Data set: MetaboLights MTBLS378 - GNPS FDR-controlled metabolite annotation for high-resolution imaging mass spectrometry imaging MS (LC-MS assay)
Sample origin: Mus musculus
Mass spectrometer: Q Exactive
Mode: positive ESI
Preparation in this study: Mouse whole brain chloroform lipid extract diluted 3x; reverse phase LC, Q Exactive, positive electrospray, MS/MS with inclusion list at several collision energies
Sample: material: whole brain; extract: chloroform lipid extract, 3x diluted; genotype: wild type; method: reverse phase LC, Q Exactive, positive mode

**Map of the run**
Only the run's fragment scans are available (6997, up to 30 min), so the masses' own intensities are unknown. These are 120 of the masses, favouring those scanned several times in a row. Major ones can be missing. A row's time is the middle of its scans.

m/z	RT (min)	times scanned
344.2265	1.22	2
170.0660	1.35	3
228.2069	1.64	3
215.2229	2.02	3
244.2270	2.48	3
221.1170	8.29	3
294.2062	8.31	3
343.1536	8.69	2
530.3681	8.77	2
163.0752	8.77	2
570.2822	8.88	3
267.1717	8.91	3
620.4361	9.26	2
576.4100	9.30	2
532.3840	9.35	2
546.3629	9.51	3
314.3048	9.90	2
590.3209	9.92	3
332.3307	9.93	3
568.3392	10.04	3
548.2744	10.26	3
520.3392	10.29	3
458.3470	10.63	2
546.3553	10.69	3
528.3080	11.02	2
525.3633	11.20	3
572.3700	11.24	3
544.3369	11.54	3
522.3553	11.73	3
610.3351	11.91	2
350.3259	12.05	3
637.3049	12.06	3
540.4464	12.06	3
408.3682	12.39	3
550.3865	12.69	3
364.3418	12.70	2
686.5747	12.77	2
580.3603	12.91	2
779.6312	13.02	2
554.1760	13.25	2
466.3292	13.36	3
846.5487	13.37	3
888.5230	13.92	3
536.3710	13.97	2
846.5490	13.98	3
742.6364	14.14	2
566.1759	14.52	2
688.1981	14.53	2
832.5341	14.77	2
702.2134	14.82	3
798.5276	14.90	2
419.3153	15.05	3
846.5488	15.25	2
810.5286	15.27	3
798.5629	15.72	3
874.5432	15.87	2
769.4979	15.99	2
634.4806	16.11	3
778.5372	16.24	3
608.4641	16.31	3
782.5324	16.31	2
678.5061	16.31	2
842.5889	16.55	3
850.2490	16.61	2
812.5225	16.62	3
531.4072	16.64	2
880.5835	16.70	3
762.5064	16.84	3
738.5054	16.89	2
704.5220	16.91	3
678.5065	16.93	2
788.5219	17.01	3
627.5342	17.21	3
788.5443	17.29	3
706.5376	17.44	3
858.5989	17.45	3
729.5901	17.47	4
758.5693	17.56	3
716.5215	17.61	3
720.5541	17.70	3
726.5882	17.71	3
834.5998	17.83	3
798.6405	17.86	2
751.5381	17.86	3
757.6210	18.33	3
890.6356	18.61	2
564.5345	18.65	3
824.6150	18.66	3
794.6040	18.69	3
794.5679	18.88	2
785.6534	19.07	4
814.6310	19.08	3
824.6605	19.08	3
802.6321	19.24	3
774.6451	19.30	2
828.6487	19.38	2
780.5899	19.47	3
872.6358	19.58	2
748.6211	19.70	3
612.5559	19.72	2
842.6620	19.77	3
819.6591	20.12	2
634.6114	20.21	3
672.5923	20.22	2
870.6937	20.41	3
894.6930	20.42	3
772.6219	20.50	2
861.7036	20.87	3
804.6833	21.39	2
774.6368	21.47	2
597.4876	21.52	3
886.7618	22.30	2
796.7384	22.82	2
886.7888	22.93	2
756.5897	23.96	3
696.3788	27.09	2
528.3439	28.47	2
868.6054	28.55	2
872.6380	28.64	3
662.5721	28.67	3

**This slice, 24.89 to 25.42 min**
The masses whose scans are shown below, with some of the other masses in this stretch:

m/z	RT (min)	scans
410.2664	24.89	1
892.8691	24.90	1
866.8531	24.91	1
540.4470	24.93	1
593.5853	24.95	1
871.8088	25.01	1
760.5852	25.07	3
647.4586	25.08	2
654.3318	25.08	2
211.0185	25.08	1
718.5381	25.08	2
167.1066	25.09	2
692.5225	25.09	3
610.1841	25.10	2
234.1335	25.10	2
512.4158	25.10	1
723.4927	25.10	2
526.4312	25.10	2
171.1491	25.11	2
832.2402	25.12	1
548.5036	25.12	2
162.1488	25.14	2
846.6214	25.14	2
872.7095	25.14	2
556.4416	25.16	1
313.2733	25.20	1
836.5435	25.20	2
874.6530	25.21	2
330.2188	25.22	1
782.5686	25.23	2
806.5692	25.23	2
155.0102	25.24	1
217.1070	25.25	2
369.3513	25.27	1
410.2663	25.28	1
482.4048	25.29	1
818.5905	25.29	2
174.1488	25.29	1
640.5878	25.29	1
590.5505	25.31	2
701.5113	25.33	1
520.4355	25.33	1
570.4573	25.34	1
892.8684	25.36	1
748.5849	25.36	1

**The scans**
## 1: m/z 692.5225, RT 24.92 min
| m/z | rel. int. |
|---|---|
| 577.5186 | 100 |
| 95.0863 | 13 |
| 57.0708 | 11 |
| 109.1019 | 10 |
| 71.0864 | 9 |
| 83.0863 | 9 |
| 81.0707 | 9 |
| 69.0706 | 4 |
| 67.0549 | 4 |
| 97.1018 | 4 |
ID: Composition C37H75NO8P+; not identified further.

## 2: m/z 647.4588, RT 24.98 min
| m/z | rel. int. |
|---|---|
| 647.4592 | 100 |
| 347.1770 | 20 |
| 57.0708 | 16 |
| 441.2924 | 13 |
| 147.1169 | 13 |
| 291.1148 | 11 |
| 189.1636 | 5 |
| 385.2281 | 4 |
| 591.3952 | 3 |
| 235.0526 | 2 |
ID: Ion C42H64O3P+, likely [M+H]+ of C42H63O3P; structure open. (p = 0.95). Class: Benzene and substituted derivatives.
Fragment ions:
- 57.0708 = C4H9+
- 147.1169 = C11H15+
- 189.1636 = C14H21+
- 235.0526 = C12H12O3P+
- 291.1148 = C16H20O3P+
- 347.1770 = C20H28O3P+
- 647.4592 = precursor

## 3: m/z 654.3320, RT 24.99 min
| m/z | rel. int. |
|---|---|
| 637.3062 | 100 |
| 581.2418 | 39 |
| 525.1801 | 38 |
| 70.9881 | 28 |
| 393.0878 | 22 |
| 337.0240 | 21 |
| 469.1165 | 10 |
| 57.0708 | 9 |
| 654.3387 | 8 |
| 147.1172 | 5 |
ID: Tentatively CC(C)(C)c1ccc(OP2(=O)OCC3(CO2)COP(=O)(Oc2ccc(C(C)(C)C)cc2C(C)(C)C)OC3)c(C(C)(C)C)c1 (C33H50O8P2, [M+NH4]+). (p = 0.64).
Ranked candidates for C33H50O8P2 [M+NH4]+:
- 64% CC(C)(C)c1ccc(OP2(=O)OCC3(CO2)COP(=O)(Oc2ccc(C(C)(C)C)cc2C(C)(C)C)OC3)c(C(C)(C)C)c1
- 36% something else
Fragment ions:
- 57.0708 = C4H9+
- 147.1172 = C11H15+
- 337.0240 = C11H15O8P2+
- 393.0878 = C15H23O8P2+
- 525.1801 = C25H35O8P2+
- 637.3062 = C33H51O8P2+
- 654.3387 = precursor

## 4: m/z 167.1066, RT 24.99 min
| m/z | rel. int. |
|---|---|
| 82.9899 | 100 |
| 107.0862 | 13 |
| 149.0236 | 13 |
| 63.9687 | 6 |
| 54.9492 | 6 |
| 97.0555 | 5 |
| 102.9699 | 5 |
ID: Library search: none. Formula: undetermined. Mass differences fit C2H4O2 to 107.0862. By mass alone: 107.0862 C8H11+.

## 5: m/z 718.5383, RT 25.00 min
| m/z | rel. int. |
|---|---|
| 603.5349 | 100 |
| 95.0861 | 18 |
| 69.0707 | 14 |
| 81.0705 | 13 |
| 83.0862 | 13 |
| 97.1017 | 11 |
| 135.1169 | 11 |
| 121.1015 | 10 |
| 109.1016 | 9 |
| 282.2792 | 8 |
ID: Composition C39H77NO8P+; not identified further.

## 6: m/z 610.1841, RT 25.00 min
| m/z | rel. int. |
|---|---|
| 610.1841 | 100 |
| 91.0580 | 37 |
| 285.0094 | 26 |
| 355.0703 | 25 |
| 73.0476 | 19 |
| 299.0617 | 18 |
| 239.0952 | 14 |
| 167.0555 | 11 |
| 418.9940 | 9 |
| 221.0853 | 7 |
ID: Likely siloxane background ion. (p = 0.95)

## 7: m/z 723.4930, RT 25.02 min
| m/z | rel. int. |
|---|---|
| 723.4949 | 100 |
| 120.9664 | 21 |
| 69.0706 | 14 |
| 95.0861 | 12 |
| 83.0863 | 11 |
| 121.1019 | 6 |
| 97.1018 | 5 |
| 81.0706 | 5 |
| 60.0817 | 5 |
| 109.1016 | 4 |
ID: Best ion formula, uncertain: C39H73NaO8P+. (p = 0.80). Class: Glycerophospholipids.
Fragment ions:
- 69.0706 = C5H9+
- 81.0706 = C6H9+
- 83.0863 = C6H11+
- 95.0861 = C7H11+
- 97.1018 = C7H13+
- 109.1016 = C8H13+
- 121.1019 = C9H13+
- 723.4949 = precursor

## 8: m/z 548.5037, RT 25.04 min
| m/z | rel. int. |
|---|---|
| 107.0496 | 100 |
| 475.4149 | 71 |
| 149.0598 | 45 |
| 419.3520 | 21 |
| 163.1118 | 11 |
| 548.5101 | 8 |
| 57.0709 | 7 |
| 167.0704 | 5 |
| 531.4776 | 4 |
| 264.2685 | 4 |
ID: Likely Irganox 1076, CCCCCCCCCCCCCCCCCCOC(=O)CCc1cc(C(C)(C)C)c(O)c(C(C)(C)C)c1 or a close isomer (C35H62O3, [M+NH4]+). (p = 0.72).
Fragment ions:
- 57.0709 = C4H9+
- 107.0496 = C7H7O+
- 149.0598 = C9H9O2+
- 163.1118 = C11H15O+
- 167.0704 = C9H11O3+
- 419.3520 = C27H47O3+
- 475.4149 = C31H55O3+
- 531.4776 = C35H63O3+
- 548.5101 = precursor

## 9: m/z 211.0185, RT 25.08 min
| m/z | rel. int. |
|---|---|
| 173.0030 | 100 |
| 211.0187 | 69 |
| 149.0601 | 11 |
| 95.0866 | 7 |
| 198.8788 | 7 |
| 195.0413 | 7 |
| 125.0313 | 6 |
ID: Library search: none. Ranked ion formulas (unconfirmed): C5H6ClF2N4O+ 1.00. The first would be C5H5ClF2N4O as [M+H]+.

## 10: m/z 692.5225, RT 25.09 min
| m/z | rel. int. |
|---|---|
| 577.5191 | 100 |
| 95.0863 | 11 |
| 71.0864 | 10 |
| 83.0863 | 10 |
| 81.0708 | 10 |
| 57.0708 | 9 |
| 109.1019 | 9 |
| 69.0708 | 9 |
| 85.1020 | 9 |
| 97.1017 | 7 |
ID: Composition C37H75NO8P+; not identified further.

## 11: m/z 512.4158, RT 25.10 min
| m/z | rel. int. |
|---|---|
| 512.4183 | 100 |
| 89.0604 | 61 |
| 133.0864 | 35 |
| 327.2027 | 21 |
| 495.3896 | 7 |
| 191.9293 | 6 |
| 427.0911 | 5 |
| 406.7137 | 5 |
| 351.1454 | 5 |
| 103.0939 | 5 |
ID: Ion C26H58NO8+, likely [M+NH4]+ of C26H54O8; structure open. (p = 0.93).
Fragment ions:
- 89.0604 = C4H9O2+
- 133.0864 = C6H13O3+
- 327.2027 = C14H31O8+
- 495.3896 = C26H55O8+
- 512.4183 = precursor

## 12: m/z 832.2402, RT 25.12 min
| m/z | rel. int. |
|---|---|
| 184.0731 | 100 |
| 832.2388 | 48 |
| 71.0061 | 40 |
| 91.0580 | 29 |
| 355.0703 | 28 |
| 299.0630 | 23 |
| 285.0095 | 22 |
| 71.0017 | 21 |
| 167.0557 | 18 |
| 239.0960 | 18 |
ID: Likely siloxane background ion. (p = 0.95)

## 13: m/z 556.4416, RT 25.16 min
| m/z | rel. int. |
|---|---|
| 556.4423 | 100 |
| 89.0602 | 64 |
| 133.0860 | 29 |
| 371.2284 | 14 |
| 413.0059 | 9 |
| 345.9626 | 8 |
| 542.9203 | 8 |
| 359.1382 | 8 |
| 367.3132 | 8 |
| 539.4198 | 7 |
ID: Likely Octaethylene glycol monododecyl ether, CCCCCCCCCCCCOCCOCCOCCOCCOCCOCCOCCOCCO or a close isomer (C28H58O9, [M+NH4]+). (p = 0.70). Class: Organooxygen compounds. This scan alone may not settle the call.
Fragment ions:
- 89.0602 = C4H9O2+
- 133.0860 = C6H13O3+
- 371.2284 = C16H35O9+
- 539.4198 = C28H59O9+
- 556.4423 = precursor

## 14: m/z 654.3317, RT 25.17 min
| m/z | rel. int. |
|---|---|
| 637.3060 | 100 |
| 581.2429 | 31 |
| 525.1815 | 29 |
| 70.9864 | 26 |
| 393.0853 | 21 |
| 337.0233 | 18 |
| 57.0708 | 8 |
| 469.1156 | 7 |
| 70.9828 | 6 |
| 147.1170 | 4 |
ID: Tentatively CC(C)(C)c1ccc(OP2(=O)OCC3(CO2)COP(=O)(Oc2ccc(C(C)(C)C)cc2C(C)(C)C)OC3)c(C(C)(C)C)c1 (C33H50O8P2, [M+NH4]+). (p = 0.64).
Ranked candidates for C33H50O8P2 [M+NH4]+:
- 64% CC(C)(C)c1ccc(OP2(=O)OCC3(CO2)COP(=O)(Oc2ccc(C(C)(C)C)cc2C(C)(C)C)OC3)c(C(C)(C)C)c1
- 36% something else
Fragment ions:
- 57.0708 = C4H9+
- 525.1815 = C25H35O8P2+
- 581.2429 = C29H43O8P2+
- 637.3060 = C33H51O8P2+

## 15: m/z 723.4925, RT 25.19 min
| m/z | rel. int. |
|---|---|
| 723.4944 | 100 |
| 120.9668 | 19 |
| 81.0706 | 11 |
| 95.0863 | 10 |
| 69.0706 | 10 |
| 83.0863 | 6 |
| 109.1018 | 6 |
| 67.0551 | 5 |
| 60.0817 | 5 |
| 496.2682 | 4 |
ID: Best ion formula, uncertain: C39H73NaO8P+. (p = 0.81).
Fragment ions:
- 67.0551 = C5H7+
- 69.0706 = C5H9+
- 81.0706 = C6H9+
- 83.0863 = C6H11+
- 95.0863 = C7H11+
- 109.1018 = C8H13+
- 723.4944 = precursor

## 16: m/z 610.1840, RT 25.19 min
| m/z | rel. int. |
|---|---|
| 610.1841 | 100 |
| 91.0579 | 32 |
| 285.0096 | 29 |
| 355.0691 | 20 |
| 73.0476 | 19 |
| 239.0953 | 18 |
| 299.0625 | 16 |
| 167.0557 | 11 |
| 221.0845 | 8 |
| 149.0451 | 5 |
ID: Likely siloxane background ion. (p = 0.95)

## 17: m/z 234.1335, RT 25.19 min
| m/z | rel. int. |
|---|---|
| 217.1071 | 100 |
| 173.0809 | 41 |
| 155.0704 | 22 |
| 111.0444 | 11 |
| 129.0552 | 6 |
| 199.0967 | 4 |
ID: Composition C10H20NO5+; not identified further. (p = 1.00).
Fragment ions:
- 111.0444 = C6H7O2+
- 129.0552 = C6H9O3+
- 155.0704 = C8H11O3+
- 173.0809 = C8H13O4+
- 217.1071 = C10H17O5+

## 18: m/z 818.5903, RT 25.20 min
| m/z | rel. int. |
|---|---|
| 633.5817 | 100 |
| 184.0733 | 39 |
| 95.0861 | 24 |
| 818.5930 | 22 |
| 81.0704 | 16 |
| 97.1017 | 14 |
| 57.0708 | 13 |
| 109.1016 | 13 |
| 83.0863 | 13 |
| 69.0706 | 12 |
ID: [M+H]+ of PS 38:1, C44H84NO10P (rule-based lipid annotation).
Fragment ions:
- 57.0708 = C4H9+
- 69.0706 = C5H9+
- 81.0704 = C6H9+
- 83.0863 = C6H11+
- 95.0861 = C7H11+
- 97.1017 = C7H13+
- 109.1016 = C8H13+
- 633.5817 = C41H77O4+
- 818.5930 = precursor

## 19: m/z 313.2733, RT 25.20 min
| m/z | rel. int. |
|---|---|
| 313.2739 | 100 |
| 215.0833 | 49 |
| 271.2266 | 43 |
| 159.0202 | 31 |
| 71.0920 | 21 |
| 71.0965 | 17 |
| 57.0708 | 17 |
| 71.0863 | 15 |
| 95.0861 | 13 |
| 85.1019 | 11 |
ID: Composition C19H37O3+; not identified further.

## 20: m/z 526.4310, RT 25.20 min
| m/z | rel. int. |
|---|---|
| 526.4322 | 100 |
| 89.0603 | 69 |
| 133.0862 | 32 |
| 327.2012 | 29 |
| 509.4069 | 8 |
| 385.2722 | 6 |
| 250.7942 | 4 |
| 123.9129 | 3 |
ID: Ion C27H60NO8+, likely [M+NH4]+ of C27H56O8; structure open. (p = 0.96). Class: Organooxygen compounds.
Ranked candidates for C27H56O8 [M+NH4]+:
- 19% CCCCCCCCCCCCCOCCOCCOCCOCCOCCOCCOCCO
- 10% CCCCCCCCCCCC(C)OCCOCCOCCOCCOCCOCCOCCO (in silico)
- 71% something else
Fragment ions:
- 509.4069 = C27H57O8+
- 526.4322 = precursor

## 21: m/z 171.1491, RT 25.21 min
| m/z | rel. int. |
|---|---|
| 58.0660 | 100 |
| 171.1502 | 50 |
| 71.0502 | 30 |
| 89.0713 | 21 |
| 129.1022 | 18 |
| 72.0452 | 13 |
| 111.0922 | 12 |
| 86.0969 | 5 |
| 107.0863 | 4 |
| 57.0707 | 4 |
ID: Composition C9H19N2O+; not identified further. (p = 1.00).
Ranked candidates for C9H18N2O [M+H]+:
- 11% 3-Cyclohexyl-1,1-dimethylurea, CN(C)C(=O)NC1CCCCC1
- 89% something else
Fragment ions:
- 58.0660 = C3H8N+
- 71.0502 = C4H7O+
- 72.0452 = C3H6NO+
- 86.0969 = C5H12N+
- 89.0713 = C3H9N2O+
- 111.0922 = C6H11N2+
- 129.1022 = C6H13N2O+
- 171.1502 = precursor

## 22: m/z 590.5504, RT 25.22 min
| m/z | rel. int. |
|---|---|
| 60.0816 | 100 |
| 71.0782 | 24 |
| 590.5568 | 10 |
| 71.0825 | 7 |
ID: Best ion formula, uncertain: C38H72NO3+. (p = 0.51).
Fragment ions:
- 60.0816 = C3H10N+
- 590.5568 = precursor

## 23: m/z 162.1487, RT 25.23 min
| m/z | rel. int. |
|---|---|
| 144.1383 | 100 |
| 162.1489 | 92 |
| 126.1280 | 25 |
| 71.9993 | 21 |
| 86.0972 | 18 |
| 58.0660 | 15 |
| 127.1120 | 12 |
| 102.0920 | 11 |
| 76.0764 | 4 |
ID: Composition C8H20NO2+; not identified further. (p = 0.99).
Fragment ions:
- 58.0660 = C3H8N+
- 76.0764 = C3H10NO+
- 86.0972 = C5H12N+
- 102.0920 = C5H12NO+
- 126.1280 = C8H16N+
- 127.1120 = C8H15O+
- 144.1383 = C8H18NO+
- 162.1489 = precursor

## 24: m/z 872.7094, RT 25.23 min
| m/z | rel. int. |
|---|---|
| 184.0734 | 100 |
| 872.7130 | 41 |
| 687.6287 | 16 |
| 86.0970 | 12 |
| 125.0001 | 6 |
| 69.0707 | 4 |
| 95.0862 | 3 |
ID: phosphatidylcholine; PC 42:1; C50H98NO8P; [M+H]+.
Fragment ions:
- 69.0707 = C5H9+
- 86.0970 = C5H12N+
- 125.0001 = C2H6O4P+
- 687.6287 = C45H83O4+
- 872.7130 = precursor

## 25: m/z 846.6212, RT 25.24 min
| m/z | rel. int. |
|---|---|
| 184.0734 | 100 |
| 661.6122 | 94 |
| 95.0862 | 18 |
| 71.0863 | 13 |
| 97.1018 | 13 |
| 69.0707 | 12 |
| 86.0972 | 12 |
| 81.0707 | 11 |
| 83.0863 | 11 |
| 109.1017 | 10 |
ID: Lipid: PS 40:1 (C46H88NO10P, [M+H]+).
Fragment ions:
- 69.0707 = C5H9+
- 71.0863 = C5H11+
- 81.0707 = C6H9+
- 83.0863 = C6H11+
- 95.0862 = C7H11+
- 97.1018 = C7H13+
- 109.1017 = C8H13+

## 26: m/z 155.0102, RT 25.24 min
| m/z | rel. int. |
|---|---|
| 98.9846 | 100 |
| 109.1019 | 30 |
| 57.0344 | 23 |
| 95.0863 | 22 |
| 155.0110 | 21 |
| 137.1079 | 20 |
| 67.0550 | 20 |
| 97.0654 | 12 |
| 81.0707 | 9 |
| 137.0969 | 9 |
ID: Composition C3H8O5P+; not identified further. (p = 0.99).
Fragment ions:
- 57.0344 = C3H5O+
- 98.9846 = H4O4P+
- 155.0110 = precursor

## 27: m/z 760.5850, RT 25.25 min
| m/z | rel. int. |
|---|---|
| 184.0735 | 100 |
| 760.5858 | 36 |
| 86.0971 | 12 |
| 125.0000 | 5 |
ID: phosphatidylcholine; PC 34:1; C42H82NO8P; [M+H]+.
Fragment ions:
- 86.0971 = C5H12N+
- 125.0000 = C2H6O4P+
- 760.5858 = precursor

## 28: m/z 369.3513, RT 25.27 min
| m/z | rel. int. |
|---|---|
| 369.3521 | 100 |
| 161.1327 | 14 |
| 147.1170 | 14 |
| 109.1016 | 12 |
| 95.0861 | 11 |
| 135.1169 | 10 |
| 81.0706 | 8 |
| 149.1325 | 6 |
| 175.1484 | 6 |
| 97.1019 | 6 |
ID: Composition C27H45+; not identified further. (p = 1.00). Class: Steroids and steroid derivatives. May be an in-source fragment.
Fragment ions:
- 81.0706 = C6H9+
- 95.0861 = C7H11+
- 97.1019 = C7H13+
- 109.1016 = C8H13+
- 135.1169 = C10H15+
- 147.1170 = C11H15+
- 149.1325 = C11H17+
- 161.1327 = C12H17+
- 175.1484 = C13H19+
- 369.3521 = precursor

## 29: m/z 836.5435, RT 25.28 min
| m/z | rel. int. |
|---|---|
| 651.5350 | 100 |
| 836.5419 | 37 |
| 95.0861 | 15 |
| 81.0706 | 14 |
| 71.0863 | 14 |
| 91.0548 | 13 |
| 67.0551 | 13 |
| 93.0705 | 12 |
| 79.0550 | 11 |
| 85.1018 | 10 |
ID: Lipid: PS 40:6 (C46H78NO10P, [M+H]+). Sum composition; the individual chains are not resolved.
Fragment ions:
- 67.0551 = C5H7+
- 71.0863 = C5H11+
- 79.0550 = C6H7+
- 81.0706 = C6H9+
- 85.1018 = C6H13+
- 91.0548 = C7H7+
- 93.0705 = C7H9+
- 95.0861 = C7H11+
- 836.5419 = precursor

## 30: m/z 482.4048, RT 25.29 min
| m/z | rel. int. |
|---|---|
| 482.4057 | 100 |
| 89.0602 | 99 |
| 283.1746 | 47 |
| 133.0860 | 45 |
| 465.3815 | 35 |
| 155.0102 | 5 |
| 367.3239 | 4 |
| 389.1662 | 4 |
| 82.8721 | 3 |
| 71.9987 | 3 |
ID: Ion C25H56NO7+, likely [M+NH4]+ of C25H52O7; structure open. (p = 0.89). Class: Organooxygen compounds.
Ranked candidates for C25H52O7 [M+NH4]+:
- 28% CCCCCCCCCCCCCOCCOCCOCCOCCOCCOCCO
- 6% CCCCCCCCCCCC(C)OCCOCCOCCOCCOCCOCCO (in silico)
- 66% something else
Fragment ions:
- 465.3815 = C25H53O7+
- 482.4057 = precursor

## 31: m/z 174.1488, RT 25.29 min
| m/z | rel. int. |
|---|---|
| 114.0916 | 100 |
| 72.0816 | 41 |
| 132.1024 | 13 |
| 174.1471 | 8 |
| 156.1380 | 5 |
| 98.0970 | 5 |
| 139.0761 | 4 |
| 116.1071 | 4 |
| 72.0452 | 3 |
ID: Ion C9H20NO2+, likely [M+H]+ of C9H19NO2; structure open. (p = 0.98).
Ranked candidates for C9H19NO2 [M+H]+:
- 14% CC(=O)CC(C)NC(C)(C)CO (in silico)
- 86% something else
Fragment ions:
- 72.0816 = C4H10N+
- 98.0970 = C6H12N+
- 114.0916 = C6H12NO+
- 132.1024 = C6H14NO2+
- 156.1380 = C9H18NO+

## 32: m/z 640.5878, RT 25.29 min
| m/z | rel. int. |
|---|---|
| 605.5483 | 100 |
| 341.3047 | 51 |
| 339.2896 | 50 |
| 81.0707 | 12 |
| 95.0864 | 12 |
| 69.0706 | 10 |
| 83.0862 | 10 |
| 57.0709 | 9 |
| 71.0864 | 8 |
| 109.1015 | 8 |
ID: Composition C39H78NO5+; not identified further.

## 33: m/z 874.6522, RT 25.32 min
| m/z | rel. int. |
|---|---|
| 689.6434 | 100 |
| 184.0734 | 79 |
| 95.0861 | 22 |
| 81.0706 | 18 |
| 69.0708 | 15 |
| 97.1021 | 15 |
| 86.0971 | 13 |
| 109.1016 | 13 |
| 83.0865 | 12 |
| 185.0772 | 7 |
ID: Fragments are those of a phosphatidylserine. Mass fits PS 42:1, C48H92NO10P, as [M+H]+.
Fragment ions:
- 69.0708 = C5H9+
- 81.0706 = C6H9+
- 83.0865 = C6H11+
- 95.0861 = C7H11+
- 97.1021 = C7H13+
- 109.1016 = C8H13+

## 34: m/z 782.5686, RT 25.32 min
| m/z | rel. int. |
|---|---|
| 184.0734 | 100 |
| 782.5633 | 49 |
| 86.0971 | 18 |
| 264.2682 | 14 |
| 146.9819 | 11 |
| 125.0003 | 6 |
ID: Composition C42H82NNaO8P+; not identified further. (p = 0.95). Class: Glycerophospholipids.
Fragment ions:
- 86.0971 = C5H12N+
- 146.9819 = C2H5NaO4P+
- 264.2682 = C16H35NNa+
- 782.5633 = precursor

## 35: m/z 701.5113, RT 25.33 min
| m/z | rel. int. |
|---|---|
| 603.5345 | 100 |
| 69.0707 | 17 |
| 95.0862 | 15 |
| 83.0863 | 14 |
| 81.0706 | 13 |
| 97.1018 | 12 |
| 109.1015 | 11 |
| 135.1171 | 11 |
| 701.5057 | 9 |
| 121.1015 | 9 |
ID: Composition C39H74O8P+; not identified further.

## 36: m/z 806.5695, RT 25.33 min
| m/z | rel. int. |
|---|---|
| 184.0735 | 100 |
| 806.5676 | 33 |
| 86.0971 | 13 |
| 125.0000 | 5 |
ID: Fragments are those of a phosphatidylcholine. Mass fits PC 38:6, C46H80NO8P, as [M+H]+. Sum composition; the individual chains are not resolved.
Fragment ions:
- 86.0971 = C5H12N+
- 125.0000 = C2H6O4P+
- 806.5676 = precursor

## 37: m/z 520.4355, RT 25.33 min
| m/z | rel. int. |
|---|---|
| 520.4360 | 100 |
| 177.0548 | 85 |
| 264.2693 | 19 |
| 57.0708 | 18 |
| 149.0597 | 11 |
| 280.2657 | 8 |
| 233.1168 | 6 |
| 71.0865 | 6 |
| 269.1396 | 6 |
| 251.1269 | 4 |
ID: Composition C32H58NO4+; not identified further. (p = 1.00).
Fragment ions:
- 57.0708 = C4H9+
- 71.0865 = C5H11+
- 149.0597 = C9H9O2+
- 177.0548 = C10H9O3+
- 264.2693 = C18H34N+
- 280.2657 = C18H34NO+
- 520.4360 = precursor

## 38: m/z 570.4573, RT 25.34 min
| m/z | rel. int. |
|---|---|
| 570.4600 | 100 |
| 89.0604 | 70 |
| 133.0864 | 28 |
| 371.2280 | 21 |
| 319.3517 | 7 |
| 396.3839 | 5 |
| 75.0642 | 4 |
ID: Ion C29H64NO9+, likely [M+NH4]+ of C29H60O9; structure open. (p = 0.93). Class: Organooxygen compounds.
Ranked candidates for C29H60O9 [M+NH4]+:
- 26% CCCCCCCCCCCC(C)OCCOCCOCCOCCOCCOCCOCCOCCO
- 14% CCCCCCCCCCCCCOCCOCCOCCOCCOCCOCCOCCOCCO
- 4% CCCCCCCCCCC(CC)OCCOCCOCCOCCOCCOCCOCCOCCO (in silico)
- 3% CCCCCCC(CCCCCC)OCCOCCOCCOCCOCCOCCOCCOCCO (in silico)
- 53% something else
Fragment ions:
- 89.0604 = C4H9O2+
- 133.0864 = C6H13O3+
- 371.2280 = C16H35O9+
- 570.4600 = precursor

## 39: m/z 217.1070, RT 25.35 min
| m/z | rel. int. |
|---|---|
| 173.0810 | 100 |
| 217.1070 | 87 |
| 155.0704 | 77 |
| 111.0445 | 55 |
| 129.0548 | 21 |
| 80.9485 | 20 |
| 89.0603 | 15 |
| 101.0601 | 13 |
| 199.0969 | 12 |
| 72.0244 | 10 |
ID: Composition C10H17O5+; not identified further. (p = 0.99).
Fragment ions:
- 89.0603 = C4H9O2+
- 101.0601 = C5H9O2+
- 111.0445 = C6H7O2+
- 129.0548 = C6H9O3+
- 155.0704 = C8H11O3+
- 173.0810 = C8H13O4+
- 199.0969 = C10H15O4+
- 217.1070 = precursor

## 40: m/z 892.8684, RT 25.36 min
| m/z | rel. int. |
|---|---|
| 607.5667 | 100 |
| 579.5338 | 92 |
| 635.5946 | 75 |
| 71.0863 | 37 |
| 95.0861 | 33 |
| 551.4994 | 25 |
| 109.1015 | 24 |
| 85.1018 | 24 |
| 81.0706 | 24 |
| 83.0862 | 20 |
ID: Best ion formula, uncertain: C57H114NO5+.
Fragment ions:
- 71.0863 = C5H11+
- 81.0706 = C6H9+
- 83.0862 = C6H11+
- 85.1018 = C6H13+
- 95.0861 = C7H11+
- 109.1015 = C8H13+
- 607.5667 = C39H75O4+

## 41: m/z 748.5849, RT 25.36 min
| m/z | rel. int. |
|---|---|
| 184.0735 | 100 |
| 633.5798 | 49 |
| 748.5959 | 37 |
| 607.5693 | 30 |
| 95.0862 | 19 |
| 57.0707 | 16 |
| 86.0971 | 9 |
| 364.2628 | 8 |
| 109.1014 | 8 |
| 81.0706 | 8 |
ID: Composition C41H83NO8P+; not identified further. (p = 0.99). Class: Glycerophospholipids.
Fragment ions:
- 57.0707 = C4H9+
- 81.0706 = C6H9+
- 86.0971 = C5H12N+
- 95.0862 = C7H11+
- 109.1014 = C8H13+
- 364.2628 = C18H39NO4P+
- 607.5693 = C39H75O4+
- 748.5959 = precursor

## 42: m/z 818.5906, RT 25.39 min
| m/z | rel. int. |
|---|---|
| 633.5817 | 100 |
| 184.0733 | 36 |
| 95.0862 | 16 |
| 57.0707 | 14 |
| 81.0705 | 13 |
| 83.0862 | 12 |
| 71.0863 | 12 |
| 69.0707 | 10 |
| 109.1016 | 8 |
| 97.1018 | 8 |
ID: PS 38:1, C44H84NO10P, [M+H]+; phosphatidylserine by its class-specific fragments.
Fragment ions:
- 57.0707 = C4H9+
- 69.0707 = C5H9+
- 71.0863 = C5H11+
- 81.0705 = C6H9+
- 83.0862 = C6H11+
- 95.0862 = C7H11+
- 97.1018 = C7H13+
- 109.1016 = C8H13+
- 633.5817 = C41H77O4+

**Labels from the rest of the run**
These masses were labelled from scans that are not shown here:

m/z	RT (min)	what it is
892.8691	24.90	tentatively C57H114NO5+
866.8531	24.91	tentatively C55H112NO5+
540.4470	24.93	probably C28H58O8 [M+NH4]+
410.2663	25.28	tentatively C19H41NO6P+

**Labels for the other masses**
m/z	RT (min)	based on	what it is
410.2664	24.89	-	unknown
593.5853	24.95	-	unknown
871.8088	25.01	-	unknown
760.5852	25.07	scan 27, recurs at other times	PC 34:1, C42H82NO8P [M+H]+ (perhaps background, or a peak's tail)
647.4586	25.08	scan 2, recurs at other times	probably C42H63O3P [M+H]+ (perhaps background, or a peak's tail)
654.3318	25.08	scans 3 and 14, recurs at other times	tentatively CC(C)(C)c1ccc(OP2(=O)OCC3(CO2)COP(=O)(Oc2ccc(C(C)(C)C)cc2C(C)(C)C)OC3)c(C(C)(C)C)c1, C33H50O8P2 [M+NH4]+, usually a lab contaminant (perhaps background, or a peak's tail)
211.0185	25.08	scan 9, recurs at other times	unknown (perhaps background, or a peak's tail)
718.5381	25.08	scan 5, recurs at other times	probably C39H77NO8P+ (perhaps background, or a peak's tail)
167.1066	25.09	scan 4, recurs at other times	unknown (perhaps background, or a peak's tail)
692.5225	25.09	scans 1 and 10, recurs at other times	probably C37H75NO8P+ (perhaps background, or a peak's tail)
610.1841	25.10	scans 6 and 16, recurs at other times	probably a siloxane background ion (perhaps background, or a peak's tail)
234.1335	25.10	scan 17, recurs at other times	C10H20NO5+ (perhaps background, or a peak's tail)
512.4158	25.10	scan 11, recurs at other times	probably C26H54O8 [M+NH4]+ (perhaps background, or a peak's tail)
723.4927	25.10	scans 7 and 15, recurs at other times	tentatively C39H73NaO8P+ (perhaps background, or a peak's tail)
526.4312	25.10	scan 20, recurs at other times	probably C27H56O8 [M+NH4]+ (perhaps background, or a peak's tail)
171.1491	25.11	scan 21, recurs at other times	C9H19N2O+ (perhaps background, or a peak's tail)
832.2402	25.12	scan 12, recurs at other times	probably a siloxane background ion (perhaps background, or a peak's tail)
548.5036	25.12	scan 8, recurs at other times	likely Irganox 1076 or an isomer, C35H62O3 [M+NH4]+, usually a lab contaminant (perhaps background, or a peak's tail)
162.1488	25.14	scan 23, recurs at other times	C8H20NO2+ (perhaps background, or a peak's tail)
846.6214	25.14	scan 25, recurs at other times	PS 40:1, C46H88NO10P [M+H]+ (perhaps background, or a peak's tail)
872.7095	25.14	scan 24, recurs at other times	PC 42:1, C50H98NO8P [M+H]+ (perhaps background, or a peak's tail)
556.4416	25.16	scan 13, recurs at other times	likely Octaethylene glycol monododecyl ether or an isomer, C28H58O9 [M+NH4]+, usually a lab contaminant (perhaps background, or a peak's tail)
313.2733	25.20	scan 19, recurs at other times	probably C19H37O3+ (perhaps background, or a peak's tail)
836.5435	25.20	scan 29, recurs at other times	PS 40:6, C46H78NO10P [M+H]+ (perhaps background, or a peak's tail)
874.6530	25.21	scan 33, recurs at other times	PS 42:1, C48H92NO10P [M+H]+ (perhaps background, or a peak's tail)
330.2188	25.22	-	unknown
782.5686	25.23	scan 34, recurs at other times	C42H82NNaO8P+ (perhaps background, or a peak's tail)
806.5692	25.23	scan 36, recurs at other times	PC 38:6, C46H80NO8P [M+H]+ (perhaps background, or a peak's tail)
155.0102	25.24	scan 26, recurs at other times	C3H8O5P+ (perhaps background, or a peak's tail)
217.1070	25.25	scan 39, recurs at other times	C10H17O5+ (perhaps background, or a peak's tail)
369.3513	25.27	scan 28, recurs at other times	C27H45+ (perhaps background, or a peak's tail)
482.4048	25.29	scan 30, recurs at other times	probably C25H52O7 [M+NH4]+ (perhaps background, or a peak's tail)
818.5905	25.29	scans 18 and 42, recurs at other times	PS 38:1, C44H84NO10P [M+H]+ (perhaps background, or a peak's tail)
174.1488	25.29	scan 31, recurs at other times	probably C9H19NO2 [M+H]+ (perhaps background, or a peak's tail)
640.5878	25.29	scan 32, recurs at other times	probably C39H78NO5+ (perhaps background, or a peak's tail)
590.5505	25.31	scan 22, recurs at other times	tentatively C38H72NO3+ (perhaps background, or a peak's tail)
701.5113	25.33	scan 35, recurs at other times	probably C39H74O8P+ (perhaps background, or a peak's tail)
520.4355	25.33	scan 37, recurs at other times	C32H58NO4+ (perhaps background, or a peak's tail)
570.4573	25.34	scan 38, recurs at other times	probably C29H60O9 [M+NH4]+ (perhaps background, or a peak's tail)
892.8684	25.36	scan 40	tentatively C57H114NO5+
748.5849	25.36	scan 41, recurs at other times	C41H83NO8P+ (perhaps background, or a peak's tail)